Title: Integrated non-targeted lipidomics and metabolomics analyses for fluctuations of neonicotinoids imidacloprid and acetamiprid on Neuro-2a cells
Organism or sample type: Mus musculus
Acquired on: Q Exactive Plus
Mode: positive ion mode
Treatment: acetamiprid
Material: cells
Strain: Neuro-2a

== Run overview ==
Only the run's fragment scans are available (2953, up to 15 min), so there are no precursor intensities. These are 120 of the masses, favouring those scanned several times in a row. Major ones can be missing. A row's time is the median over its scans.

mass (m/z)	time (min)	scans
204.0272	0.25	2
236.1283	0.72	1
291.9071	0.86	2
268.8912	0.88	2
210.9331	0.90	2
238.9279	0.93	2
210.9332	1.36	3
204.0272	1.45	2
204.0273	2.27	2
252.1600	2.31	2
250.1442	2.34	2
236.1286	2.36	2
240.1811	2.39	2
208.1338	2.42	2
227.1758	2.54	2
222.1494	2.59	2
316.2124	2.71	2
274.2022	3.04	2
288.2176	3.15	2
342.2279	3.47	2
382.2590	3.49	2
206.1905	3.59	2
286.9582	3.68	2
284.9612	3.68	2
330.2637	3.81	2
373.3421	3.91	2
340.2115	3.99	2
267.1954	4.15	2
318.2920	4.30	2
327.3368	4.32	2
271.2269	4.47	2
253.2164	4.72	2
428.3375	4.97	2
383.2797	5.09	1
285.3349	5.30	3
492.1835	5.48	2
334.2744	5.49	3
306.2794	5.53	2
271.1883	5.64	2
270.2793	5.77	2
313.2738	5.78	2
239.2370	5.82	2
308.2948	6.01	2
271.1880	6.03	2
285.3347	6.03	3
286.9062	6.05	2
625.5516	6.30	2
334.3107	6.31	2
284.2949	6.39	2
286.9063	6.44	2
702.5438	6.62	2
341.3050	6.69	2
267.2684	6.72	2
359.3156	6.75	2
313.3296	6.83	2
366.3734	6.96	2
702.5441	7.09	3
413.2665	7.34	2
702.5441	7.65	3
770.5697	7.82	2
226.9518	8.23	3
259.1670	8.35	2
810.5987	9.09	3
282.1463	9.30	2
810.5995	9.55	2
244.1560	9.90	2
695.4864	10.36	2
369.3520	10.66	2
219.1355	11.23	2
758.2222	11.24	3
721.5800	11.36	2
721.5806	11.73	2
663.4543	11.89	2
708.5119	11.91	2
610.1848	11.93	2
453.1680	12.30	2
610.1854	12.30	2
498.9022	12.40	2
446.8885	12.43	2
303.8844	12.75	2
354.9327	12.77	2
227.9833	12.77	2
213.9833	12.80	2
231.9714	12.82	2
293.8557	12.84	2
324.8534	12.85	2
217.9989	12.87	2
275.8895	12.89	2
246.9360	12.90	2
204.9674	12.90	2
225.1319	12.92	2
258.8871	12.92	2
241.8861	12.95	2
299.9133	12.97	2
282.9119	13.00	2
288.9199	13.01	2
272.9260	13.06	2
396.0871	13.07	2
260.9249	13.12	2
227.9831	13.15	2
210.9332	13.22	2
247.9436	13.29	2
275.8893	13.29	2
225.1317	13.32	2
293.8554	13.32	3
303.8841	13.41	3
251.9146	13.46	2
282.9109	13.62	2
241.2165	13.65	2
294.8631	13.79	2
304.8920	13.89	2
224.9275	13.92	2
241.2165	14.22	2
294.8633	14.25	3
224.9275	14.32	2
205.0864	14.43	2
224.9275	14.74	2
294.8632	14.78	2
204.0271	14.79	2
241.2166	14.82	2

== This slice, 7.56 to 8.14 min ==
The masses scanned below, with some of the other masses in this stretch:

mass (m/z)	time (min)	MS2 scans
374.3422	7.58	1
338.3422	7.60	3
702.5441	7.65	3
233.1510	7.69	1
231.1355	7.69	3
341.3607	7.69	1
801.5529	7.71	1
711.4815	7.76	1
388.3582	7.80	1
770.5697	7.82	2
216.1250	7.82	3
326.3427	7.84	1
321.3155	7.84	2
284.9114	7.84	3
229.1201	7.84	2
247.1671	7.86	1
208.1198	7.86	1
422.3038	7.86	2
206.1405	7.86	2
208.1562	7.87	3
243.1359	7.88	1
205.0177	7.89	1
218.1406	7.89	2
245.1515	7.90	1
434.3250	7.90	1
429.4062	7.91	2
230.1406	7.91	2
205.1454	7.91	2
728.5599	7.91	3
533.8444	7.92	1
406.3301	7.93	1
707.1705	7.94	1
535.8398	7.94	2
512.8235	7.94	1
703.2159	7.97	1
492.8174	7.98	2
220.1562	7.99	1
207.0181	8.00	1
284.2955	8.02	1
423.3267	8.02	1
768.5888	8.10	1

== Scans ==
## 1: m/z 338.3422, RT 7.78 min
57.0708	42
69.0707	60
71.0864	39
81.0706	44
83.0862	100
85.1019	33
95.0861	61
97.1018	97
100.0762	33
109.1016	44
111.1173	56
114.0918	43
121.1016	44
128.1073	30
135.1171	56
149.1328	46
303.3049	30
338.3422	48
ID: Ion formula C22H44NO+; adduct and structure open. (p = 1.00). Class: Fatty Acyls.
Peak assignments:
m/z 57.0708 C4H9+
m/z 69.0707 C5H9+
m/z 71.0864 C5H11+
m/z 81.0706 C6H9+
m/z 83.0862 C6H11+
m/z 85.1019 C6H13+
m/z 95.0861 C7H11+
m/z 97.1018 C7H13+
m/z 100.0762 C5H10NO+
m/z 109.1016 C8H13+
m/z 111.1173 C8H15+
m/z 114.0918 C6H12NO+
m/z 121.1016 C9H13+
m/z 128.1073 C7H14NO+
m/z 135.1171 C10H15+
m/z 149.1328 C11H17+
m/z 303.3049 C22H39+ (H2O + NH3 lost)
m/z 338.3422 C22H44NO+ precursor

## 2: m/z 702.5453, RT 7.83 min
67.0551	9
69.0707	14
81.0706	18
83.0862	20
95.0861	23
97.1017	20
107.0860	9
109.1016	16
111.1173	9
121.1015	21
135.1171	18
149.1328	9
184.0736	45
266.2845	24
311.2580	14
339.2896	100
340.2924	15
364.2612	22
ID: [M+H]+ of PE O-34:2, C39H76NO7P. (p = 0.91).
Peak assignments:
m/z 67.0551 C5H7+
m/z 69.0707 C5H9+
m/z 81.0706 C6H9+
m/z 83.0862 C6H11+
m/z 95.0861 C7H11+
m/z 97.1017 C7H13+
m/z 107.0860 C8H11+
m/z 109.1016 C8H13+
m/z 111.1173 C8H15+
m/z 121.1015 C9H13+
m/z 135.1171 C10H15+
m/z 149.1328 C11H17+
m/z 184.0736 C5H15NO4P+
m/z 266.2845 C18H36N+
m/z 311.2580 C19H35O3+
m/z 339.2896 C21H39O3+
m/z 364.2612 C18H39NO4P+

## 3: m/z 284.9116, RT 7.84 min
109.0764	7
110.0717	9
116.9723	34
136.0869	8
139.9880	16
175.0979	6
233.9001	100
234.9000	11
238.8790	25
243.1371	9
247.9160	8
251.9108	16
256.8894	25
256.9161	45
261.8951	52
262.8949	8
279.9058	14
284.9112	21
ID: Likely inorganic or metal-containing ion. This scan alone may not settle the call. (p = 0.78)

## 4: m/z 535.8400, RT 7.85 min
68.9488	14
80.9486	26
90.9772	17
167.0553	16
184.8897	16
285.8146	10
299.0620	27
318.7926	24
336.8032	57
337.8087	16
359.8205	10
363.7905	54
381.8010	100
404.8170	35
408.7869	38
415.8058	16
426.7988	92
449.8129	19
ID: Likely inorganic or metal-containing ion. (p = 0.80)

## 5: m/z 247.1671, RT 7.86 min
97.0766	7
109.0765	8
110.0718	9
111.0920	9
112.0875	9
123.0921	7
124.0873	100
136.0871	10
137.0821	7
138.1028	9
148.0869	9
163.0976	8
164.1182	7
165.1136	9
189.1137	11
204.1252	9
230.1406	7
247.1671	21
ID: Tentative composition C12H19N6+. This scan alone may not settle the call. (p = 0.77).
Peak assignments:
m/z 97.0766 C5H9N2+
m/z 109.0765 C6H9N2+
m/z 110.0718 C5H8N3+
m/z 111.0920 C6H11N2+
m/z 112.0875 C5H10N3+
m/z 123.0921 C7H11N2+
m/z 124.0873 C6H10N3+
m/z 136.0871 C7H10N3+
m/z 137.0821 C6H9N4+
m/z 138.1028 C7H12N3+
m/z 148.0869 C8H10N3+ (C4H9N3 lost)
m/z 163.0976 C8H11N4+ (C4H8N2 lost)
m/z 164.1182 C9H14N3+ (C3H5N3 lost)
m/z 165.1136 C8H13N4+ (C4H6N2 lost)
m/z 189.1137 C10H13N4+ (C2H6N2 lost)
m/z 204.1252 C10H14N5+ (C2H5N lost)
m/z 230.1406 C12H16N5+ (NH3 lost)
m/z 247.1671 C12H19N6+ precursor

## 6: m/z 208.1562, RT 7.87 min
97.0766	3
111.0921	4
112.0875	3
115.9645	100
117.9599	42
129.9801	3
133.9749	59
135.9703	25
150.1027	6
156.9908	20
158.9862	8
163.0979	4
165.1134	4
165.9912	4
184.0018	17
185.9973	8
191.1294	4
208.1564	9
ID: Tentative composition C10H18N5+. The call may need more than this one scan. Some main peaks are unassigned, so the spectrum may be mixed.

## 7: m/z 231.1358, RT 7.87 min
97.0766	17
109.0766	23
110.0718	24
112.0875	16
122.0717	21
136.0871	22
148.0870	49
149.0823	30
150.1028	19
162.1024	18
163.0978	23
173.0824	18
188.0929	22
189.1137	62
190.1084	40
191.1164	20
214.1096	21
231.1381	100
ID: Candidate ion formulas, none certain: C11H15N6+, score 0.61. If C11H15N6+: peaks explained: 214.1096 C11H12N5+, 190.1084 C9H12N5+, 189.1137 C10H13N4+, 188.0929 C9H10N5+, 173.0824 C9H9N4+, 163.0978 C8H11N4+, 162.1024 C9H12N3+, 150.1028 C8H12N3+, 149.0823 C7H9N4+, 148.0870 C8H10N3+, 136.0871 C7H10N3+, 122.0717 C6H8N3+, 112.0875 C5H10N3+, 110.0718 C5H8N3+, 109.0766 C6H9N2+, 97.0766 C5H9N2+. Precursor loses NH3 to 214.1096.

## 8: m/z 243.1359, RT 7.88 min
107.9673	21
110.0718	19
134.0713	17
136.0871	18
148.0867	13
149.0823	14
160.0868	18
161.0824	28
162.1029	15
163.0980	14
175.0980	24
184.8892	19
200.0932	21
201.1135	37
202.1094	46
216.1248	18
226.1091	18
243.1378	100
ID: Candidate ion formulas, none certain: C12H15N6+, score 0.48. Precursor loses NH3 to 226.1091, HCN to 216.1248. Low-mass fragments fit 162.1029 C9H12N3+, 160.0868 C9H10N3+, 148.0867 C8H10N3+, 136.0871 C7H10N3+, 134.0713 C7H8N3+.

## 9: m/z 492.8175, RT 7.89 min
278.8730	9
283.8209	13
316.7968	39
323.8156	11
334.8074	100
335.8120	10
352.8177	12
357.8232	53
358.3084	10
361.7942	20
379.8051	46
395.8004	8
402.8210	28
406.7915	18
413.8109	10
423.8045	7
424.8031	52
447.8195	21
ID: Likely inorganic or metal-containing ion. (p = 0.80)

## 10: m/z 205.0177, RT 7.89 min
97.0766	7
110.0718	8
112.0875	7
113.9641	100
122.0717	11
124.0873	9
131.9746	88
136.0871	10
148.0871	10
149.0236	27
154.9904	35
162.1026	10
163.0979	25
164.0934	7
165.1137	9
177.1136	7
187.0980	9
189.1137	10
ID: Reads as iron adduct ion (FeC7H9N4+). (p = 0.77)

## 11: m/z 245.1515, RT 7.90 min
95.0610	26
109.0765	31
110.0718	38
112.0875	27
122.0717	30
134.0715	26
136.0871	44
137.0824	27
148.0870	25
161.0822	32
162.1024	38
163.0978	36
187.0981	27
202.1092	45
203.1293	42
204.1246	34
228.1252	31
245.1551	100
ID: Candidate ion formulas, none certain: C12H17N6+, score 0.55. If C12H17N6+: fragments: 228.1252 C12H14N5+, 204.1246 C10H14N5+, 203.1293 C11H15N4+, 202.1092 C10H12N5+, 187.0981 C10H11N4+, 163.0978 C8H11N4+, 162.1024 C9H12N3+, 161.0822 C8H9N4+, 148.0870 C8H10N3+, 137.0824 C6H9N4+, 136.0871 C7H10N3+, 134.0715 C7H8N3+, 122.0717 C6H8N3+, 112.0875 C5H10N3+, 110.0718 C5H8N3+, 109.0765 C6H9N2+, 95.0610 C5H7N2+. Precursor loses NH3 to 228.1252.

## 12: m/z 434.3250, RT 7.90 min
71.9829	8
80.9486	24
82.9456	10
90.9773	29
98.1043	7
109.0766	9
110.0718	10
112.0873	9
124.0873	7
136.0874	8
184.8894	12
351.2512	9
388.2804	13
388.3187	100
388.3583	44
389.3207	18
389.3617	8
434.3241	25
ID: Low-mass fragments fit 136.0874 C7H10N3+, 124.0873 C6H10N3+, 112.0873 C5H10N3+, 109.0766 C6H9N2+.

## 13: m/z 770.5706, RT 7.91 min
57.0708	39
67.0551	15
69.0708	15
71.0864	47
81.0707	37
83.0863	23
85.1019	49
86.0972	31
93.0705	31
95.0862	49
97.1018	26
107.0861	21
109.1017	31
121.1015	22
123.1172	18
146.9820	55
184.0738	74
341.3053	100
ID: Ion formula C43H81NO8P+; adduct and structure open. (p = 1.00).
Peak assignments:
m/z 57.0708 C4H9+
m/z 67.0551 C5H7+
m/z 69.0708 C5H9+
m/z 71.0864 C5H11+
m/z 81.0707 C6H9+
m/z 83.0863 C6H11+
m/z 85.1019 C6H13+
m/z 86.0972 C5H12N+
m/z 93.0705 C7H9+
m/z 95.0862 C7H11+
m/z 97.1018 C7H13+
m/z 107.0861 C8H11+
m/z 109.1017 C8H13+
m/z 121.1015 C9H13+
m/z 123.1172 C9H15+
m/z 184.0738 C5H15NO4P+
m/z 341.3053 C21H41O3+

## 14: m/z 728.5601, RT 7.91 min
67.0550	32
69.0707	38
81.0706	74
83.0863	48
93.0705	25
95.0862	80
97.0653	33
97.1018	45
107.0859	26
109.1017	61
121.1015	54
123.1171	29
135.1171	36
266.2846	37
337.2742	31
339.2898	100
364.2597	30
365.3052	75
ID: Ion C41H79NO7P+, likely [M+H]+ of C41H78NO7P; structure open. (p = 0.96).
Peak assignments:
m/z 67.0550 C5H7+
m/z 69.0707 C5H9+
m/z 81.0706 C6H9+
m/z 83.0863 C6H11+
m/z 93.0705 C7H9+
m/z 95.0862 C7H11+
m/z 97.0653 C6H9O+
m/z 97.1018 C7H13+
m/z 107.0859 C8H11+
m/z 109.1017 C8H13+
m/z 121.1015 C9H13+
m/z 123.1171 C9H15+
m/z 135.1171 C10H15+
m/z 266.2846 C18H36N+
m/z 337.2742 C21H37O3+
m/z 339.2898 C21H39O3+
m/z 365.3052 C23H41O3+

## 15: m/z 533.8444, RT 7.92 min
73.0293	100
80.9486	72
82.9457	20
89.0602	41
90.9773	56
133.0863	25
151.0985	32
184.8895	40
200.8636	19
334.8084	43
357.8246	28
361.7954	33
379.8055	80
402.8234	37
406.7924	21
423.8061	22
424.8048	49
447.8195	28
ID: Likely inorganic or metal-containing ion. (p = 0.80)

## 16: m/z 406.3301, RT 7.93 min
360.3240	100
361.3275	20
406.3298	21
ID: Tentative composition C23H45NNaO3+. This scan alone may not settle the call. (p = 0.90).
Ranked candidates for C23H45NO3 [M+Na]+:
Serinolamide A, CCCCCCCCCCCCCC=CCCC(=O)N(C)C(CO)COC, p=0.21
11-(dodecanoylamino)undecanoic acid, CCCCCCCCCCCC(=O)NCCCCCCCCCCC(=O)O, p=0.03
other, p=0.76
Peak assignments:
m/z 360.3240 C22H43NNaO+ (CH2O2 lost)
m/z 406.3298 C23H45NNaO3+ precursor

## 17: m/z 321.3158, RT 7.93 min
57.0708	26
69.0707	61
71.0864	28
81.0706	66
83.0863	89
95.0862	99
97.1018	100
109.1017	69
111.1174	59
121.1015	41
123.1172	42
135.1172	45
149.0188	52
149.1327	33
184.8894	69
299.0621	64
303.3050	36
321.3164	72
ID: Low-mass fragments fit 149.1327 C11H17+, 135.1172 C10H15+, 123.1172 C9H15+, 121.1015 C9H13+, 111.1174 C8H15+, 109.1017 C8H13+, 97.1018 C7H13+, 95.0862 C7H11+, 83.0863 C6H11+, 81.0706 C6H9+, 71.0864 C5H11+, 69.0707 C5H9+, 57.0708 C4H9+.

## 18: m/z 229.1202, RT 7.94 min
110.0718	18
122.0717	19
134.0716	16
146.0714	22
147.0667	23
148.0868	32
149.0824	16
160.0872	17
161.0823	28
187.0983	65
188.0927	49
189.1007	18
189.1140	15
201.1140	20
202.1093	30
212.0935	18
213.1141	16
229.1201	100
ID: Tentative composition C11H13N6+. The call may need more than this one scan. (p = 0.74).
Peak assignments:
m/z 110.0718 C5H8N3+
m/z 122.0717 C6H8N3+
m/z 134.0716 C7H8N3+ (C4H5N3 lost)
m/z 146.0714 C8H8N3+ (C3H5N3 lost)
m/z 147.0667 C7H7N4+ (C4H6N2 lost)
m/z 148.0868 C8H10N3+ (C3H3N3 lost)
m/z 149.0824 C7H9N4+ (C4H4N2 lost)
m/z 160.0872 C9H10N3+ (C2H3N3 lost)
m/z 161.0823 C8H9N4+ (C3H4N2 lost)
m/z 187.0983 C10H11N4+ (CH2N2 lost)
m/z 189.1140 C10H13N4+ (CN2 lost)
m/z 202.1093 C10H12N5+ (HCN lost)
m/z 212.0935 C11H10N5+ (NH3 lost)
m/z 229.1201 C11H13N6+ precursor

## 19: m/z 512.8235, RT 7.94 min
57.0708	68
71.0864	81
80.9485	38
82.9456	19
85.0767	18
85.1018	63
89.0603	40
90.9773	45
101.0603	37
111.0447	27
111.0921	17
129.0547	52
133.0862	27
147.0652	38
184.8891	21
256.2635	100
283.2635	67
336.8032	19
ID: Low-mass fragments fit 111.0921 C6H11N2+, 111.0447 C6H7O2+, 101.0603 C5H9O2+, 89.0603 C4H9O2+, 85.1018 C6H13+, 85.0767 C4H9N2+, 71.0864 C5H11+, 57.0708 C4H9+.

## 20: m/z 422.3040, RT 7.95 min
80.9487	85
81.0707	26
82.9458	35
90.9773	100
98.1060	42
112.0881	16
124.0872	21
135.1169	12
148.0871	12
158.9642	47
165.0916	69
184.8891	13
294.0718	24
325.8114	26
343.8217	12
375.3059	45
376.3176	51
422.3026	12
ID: Tentative composition C23H45KNO3+. Another ion of the same compound would help confirm this. Some main peaks are unassigned, so the spectrum may be mixed.

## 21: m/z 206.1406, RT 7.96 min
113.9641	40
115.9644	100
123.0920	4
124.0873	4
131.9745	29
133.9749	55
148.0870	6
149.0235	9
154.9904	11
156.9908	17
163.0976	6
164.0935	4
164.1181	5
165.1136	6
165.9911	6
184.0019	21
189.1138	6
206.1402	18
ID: Tentative composition C10H16N5+. The call may need more than this one scan. Some main peaks are unassigned, so the spectrum may be mixed.

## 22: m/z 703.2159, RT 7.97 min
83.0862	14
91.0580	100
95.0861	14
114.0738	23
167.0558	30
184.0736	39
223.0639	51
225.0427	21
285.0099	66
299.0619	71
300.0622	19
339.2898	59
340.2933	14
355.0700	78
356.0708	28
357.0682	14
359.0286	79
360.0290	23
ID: Likely siloxane background ion. (p = 0.95)

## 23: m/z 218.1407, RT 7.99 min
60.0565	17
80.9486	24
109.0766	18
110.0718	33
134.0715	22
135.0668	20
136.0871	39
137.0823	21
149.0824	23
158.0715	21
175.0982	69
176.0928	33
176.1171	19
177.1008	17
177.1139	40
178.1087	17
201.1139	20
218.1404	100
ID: Tentative composition C11H16N5+. (p = 0.56).
Peak assignments:
m/z 109.0766 C6H9N2+
m/z 110.0718 C5H8N3+
m/z 134.0715 C7H8N3+ (C4H8N2 lost)
m/z 135.0668 C6H7N4+ (C5H9N lost)
m/z 136.0871 C7H10N3+ (C4H6N2 lost)
m/z 137.0823 C6H9N4+ (C5H7N lost)
m/z 149.0824 C7H9N4+ (C4H7N lost)
m/z 158.0715 C9H8N3+ (C2H8N2 lost)
m/z 175.0982 C9H11N4+ (C2H5N lost)
m/z 178.1087 C8H12N5+ (C3H4 lost)
m/z 201.1139 C11H13N4+ (NH3 lost)
m/z 218.1404 C11H16N5+ precursor

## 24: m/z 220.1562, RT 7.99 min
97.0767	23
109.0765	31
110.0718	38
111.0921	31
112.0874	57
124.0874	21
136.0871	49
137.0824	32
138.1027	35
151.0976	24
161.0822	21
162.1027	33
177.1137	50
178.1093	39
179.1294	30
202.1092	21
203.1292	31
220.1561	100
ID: Tentative composition C11H18N5+. (p = 0.52).
Peak assignments:
m/z 97.0767 C5H9N2+
m/z 109.0765 C6H9N2+
m/z 110.0718 C5H8N3+
m/z 111.0921 C6H11N2+
m/z 112.0874 C5H10N3+
m/z 124.0874 C6H10N3+ (C5H8N2 lost)
m/z 136.0871 C7H10N3+ (C4H8N2 lost)
m/z 137.0824 C6H9N4+ (C5H9N lost)
m/z 138.1027 C7H12N3+ (C4H6N2 lost)
m/z 151.0976 C7H11N4+ (C4H7N lost)
m/z 161.0822 C8H9N4+ (C3H9N lost)
m/z 162.1027 C9H12N3+ (C2H6N2 lost)
m/z 178.1093 C8H12N5+ (C3H6 lost)
m/z 179.1294 C9H15N4+ (C2H3N lost)
m/z 203.1292 C11H15N4+ (NH3 lost)
m/z 220.1561 C11H18N5+ precursor

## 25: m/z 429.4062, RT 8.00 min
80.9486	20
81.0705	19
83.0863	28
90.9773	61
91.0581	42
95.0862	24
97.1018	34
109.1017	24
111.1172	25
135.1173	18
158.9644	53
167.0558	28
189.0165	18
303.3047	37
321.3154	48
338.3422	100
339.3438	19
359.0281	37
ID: Tentative composition C25H53N2O3+. This scan alone may not settle the call. (p = 0.56).
Peak assignments:
m/z 81.0705 C6H9+
m/z 83.0863 C6H11+
m/z 95.0862 C7H11+
m/z 97.1018 C7H13+
m/z 109.1017 C8H13+
m/z 111.1172 C8H15+
m/z 135.1173 C10H15+
m/z 303.3047 C22H39+
m/z 321.3154 C22H41O+
m/z 338.3422 C22H44NO+ (C3H9NO2 lost)

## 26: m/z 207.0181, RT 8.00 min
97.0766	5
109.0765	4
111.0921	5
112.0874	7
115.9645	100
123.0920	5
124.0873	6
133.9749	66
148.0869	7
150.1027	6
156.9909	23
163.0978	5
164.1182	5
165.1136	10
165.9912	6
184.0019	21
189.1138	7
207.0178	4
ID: No annotation.

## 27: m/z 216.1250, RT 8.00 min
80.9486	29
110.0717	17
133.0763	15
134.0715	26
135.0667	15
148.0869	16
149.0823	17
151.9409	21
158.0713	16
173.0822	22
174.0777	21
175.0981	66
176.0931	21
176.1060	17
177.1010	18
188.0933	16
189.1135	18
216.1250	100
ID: Tentative composition C11H14N5+. This scan alone may not settle the call. (p = 0.73).
Peak assignments:
m/z 110.0717 C5H8N3+
m/z 133.0763 C8H9N2+ (C3H5N3 lost)
m/z 134.0715 C7H8N3+ (C4H6N2 lost)
m/z 135.0667 C6H7N4+ (C5H7N lost)
m/z 148.0869 C8H10N3+ (C3H4N2 lost)
m/z 149.0823 C7H9N4+ (C4H5N lost)
m/z 158.0713 C9H8N3+ (C2H6N2 lost)
m/z 173.0822 C9H9N4+ (C2H5N lost)
m/z 174.0777 C8H8N5+ (C3H6 lost)
m/z 175.0981 C9H11N4+ (C2H3N lost)
m/z 176.0931 C8H10N5+ (C3H4 lost)
m/z 176.1060 C9H12N4+•
m/z 188.0933 C9H10N5+ (C2H4 lost)
m/z 189.1135 C10H13N4+ (HCN lost)
m/z 216.1250 C11H14N5+ precursor

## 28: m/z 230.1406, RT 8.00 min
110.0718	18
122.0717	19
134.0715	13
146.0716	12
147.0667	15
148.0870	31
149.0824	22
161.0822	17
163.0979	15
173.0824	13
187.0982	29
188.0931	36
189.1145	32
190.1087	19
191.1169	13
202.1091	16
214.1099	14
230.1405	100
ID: Tentative composition C12H16N5+. The call may need more than this one scan. (p = 0.77).
Peak assignments:
m/z 110.0718 C5H8N3+
m/z 122.0717 C6H8N3+
m/z 134.0715 C7H8N3+ (C5H8N2 lost)
m/z 146.0716 C8H8N3+ (C4H8N2 lost)
m/z 147.0667 C7H7N4+ (C5H9N lost)
m/z 148.0870 C8H10N3+ (C4H6N2 lost)
m/z 149.0824 C7H9N4+ (C5H7N lost)
m/z 161.0822 C8H9N4+ (C4H7N lost)
m/z 163.0979 C8H11N4+ (C4H5N lost)
m/z 173.0824 C9H9N4+ (C3H7N lost)
m/z 187.0982 C10H11N4+ (C2H5N lost)
m/z 188.0931 C9H10N5+ (C3H6 lost)
m/z 189.1145 C10H13N4+ (C2H3N lost)
m/z 190.1087 C9H12N5+ (C3H4 lost)
m/z 191.1169 C9H13N5+•
m/z 202.1091 C10H12N5+ (C2H4 lost)
m/z 214.1099 C11H12N5+ (CH4 lost)
m/z 230.1405 C12H16N5+ precursor

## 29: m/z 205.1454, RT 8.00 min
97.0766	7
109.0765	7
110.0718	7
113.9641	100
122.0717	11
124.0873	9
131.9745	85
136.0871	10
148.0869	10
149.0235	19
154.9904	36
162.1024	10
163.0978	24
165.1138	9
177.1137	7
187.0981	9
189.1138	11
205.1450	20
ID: Precursor loses C3H6 to 163.0978. Low-mass fragments fit 162.1024 C9H12N3+, 148.0869 C8H10N3+, 136.0871 C7H10N3+, 124.0873 C6H10N3+, 122.0717 C6H8N3+, 109.0765 C6H9N2+, 97.0766 C5H9N2+.

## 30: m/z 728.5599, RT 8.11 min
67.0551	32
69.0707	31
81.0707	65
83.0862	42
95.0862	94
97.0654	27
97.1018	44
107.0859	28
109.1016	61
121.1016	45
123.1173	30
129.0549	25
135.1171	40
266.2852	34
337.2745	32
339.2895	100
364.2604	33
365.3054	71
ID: Ion C41H79NO7P+, likely [M+H]+ of C41H78NO7P; structure open. (p = 0.83).
Peak assignments:
m/z 67.0551 C5H7+
m/z 69.0707 C5H9+
m/z 81.0707 C6H9+
m/z 83.0862 C6H11+
m/z 95.0862 C7H11+
m/z 97.0654 C6H9O+
m/z 97.1018 C7H13+
m/z 107.0859 C8H11+
m/z 109.1016 C8H13+
m/z 121.1016 C9H13+
m/z 123.1173 C9H15+
m/z 129.0549 C6H9O3+
m/z 135.1171 C10H15+
m/z 266.2852 C18H36N+
m/z 337.2745 C21H37O3+
m/z 339.2895 C21H39O3+
m/z 364.2604 C22H36O4+•
m/z 365.3054 C23H41O3+

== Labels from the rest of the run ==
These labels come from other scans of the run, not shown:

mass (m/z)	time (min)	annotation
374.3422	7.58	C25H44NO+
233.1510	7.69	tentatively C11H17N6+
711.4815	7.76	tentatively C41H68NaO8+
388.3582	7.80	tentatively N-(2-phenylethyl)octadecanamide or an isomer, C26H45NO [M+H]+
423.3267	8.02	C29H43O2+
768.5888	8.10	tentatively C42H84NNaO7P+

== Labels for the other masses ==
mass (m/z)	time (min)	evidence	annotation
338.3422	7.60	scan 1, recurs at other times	C22H44NO+ (perhaps background, or a peak's tail)
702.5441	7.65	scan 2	PE O-34:2, C39H76NO7P [M+H]+
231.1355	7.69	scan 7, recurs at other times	unknown (perhaps background, or a peak's tail)
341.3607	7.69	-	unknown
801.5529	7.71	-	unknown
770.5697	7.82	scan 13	C43H81NO8P+
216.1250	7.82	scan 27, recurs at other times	tentatively C11H14N5+ (perhaps background, or a peak's tail)
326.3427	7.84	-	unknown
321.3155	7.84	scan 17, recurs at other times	unknown (perhaps background, or a peak's tail)
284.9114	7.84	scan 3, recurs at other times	probably an inorganic or metal-containing ion (perhaps background, or a peak's tail)
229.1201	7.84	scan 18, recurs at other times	tentatively C11H13N6+ (perhaps background, or a peak's tail)
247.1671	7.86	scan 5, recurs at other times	tentatively C12H19N6+ (perhaps background, or a peak's tail)
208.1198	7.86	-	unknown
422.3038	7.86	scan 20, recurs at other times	tentatively C23H45KNO3+ (the spectrum may be mixed) (perhaps background, or a peak's tail)
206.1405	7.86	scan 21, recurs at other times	tentatively C10H16N5+ (the spectrum may be mixed) (perhaps background, or a peak's tail)
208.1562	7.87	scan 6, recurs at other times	tentatively C10H18N5+ (the spectrum may be mixed) (perhaps background, or a peak's tail)
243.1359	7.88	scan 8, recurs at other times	unknown (perhaps background, or a peak's tail)
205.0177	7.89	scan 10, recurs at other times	probably an iron adduct ion (perhaps background, or a peak's tail)
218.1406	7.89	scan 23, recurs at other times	tentatively C11H16N5+ (perhaps background, or a peak's tail)
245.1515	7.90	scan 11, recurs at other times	unknown (perhaps background, or a peak's tail)
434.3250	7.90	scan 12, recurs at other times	unknown (perhaps background, or a peak's tail)
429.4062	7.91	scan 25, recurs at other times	tentatively C25H53N2O3+ (perhaps background, or a peak's tail)
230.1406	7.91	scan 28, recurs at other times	tentatively C12H16N5+ (perhaps background, or a peak's tail)
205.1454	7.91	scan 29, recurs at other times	unknown (perhaps background, or a peak's tail)
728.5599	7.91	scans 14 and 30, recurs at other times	probably C41H78NO7P [M+H]+ (perhaps background, or a peak's tail)
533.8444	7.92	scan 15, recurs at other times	probably an inorganic or metal-containing ion (perhaps background, or a peak's tail)
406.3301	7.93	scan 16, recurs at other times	tentatively C23H45NNaO3+ (perhaps background, or a peak's tail)
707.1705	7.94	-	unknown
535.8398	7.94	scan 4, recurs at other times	probably an inorganic or metal-containing ion (perhaps background, or a peak's tail)
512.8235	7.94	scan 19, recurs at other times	unknown (perhaps background, or a peak's tail)
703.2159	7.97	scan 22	probably a siloxane background ion
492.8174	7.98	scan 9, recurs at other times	probably an inorganic or metal-containing ion (perhaps background, or a peak's tail)
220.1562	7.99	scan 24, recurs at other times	tentatively C11H18N5+ (perhaps background, or a peak's tail)
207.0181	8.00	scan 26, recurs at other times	unknown (perhaps background, or a peak's tail)
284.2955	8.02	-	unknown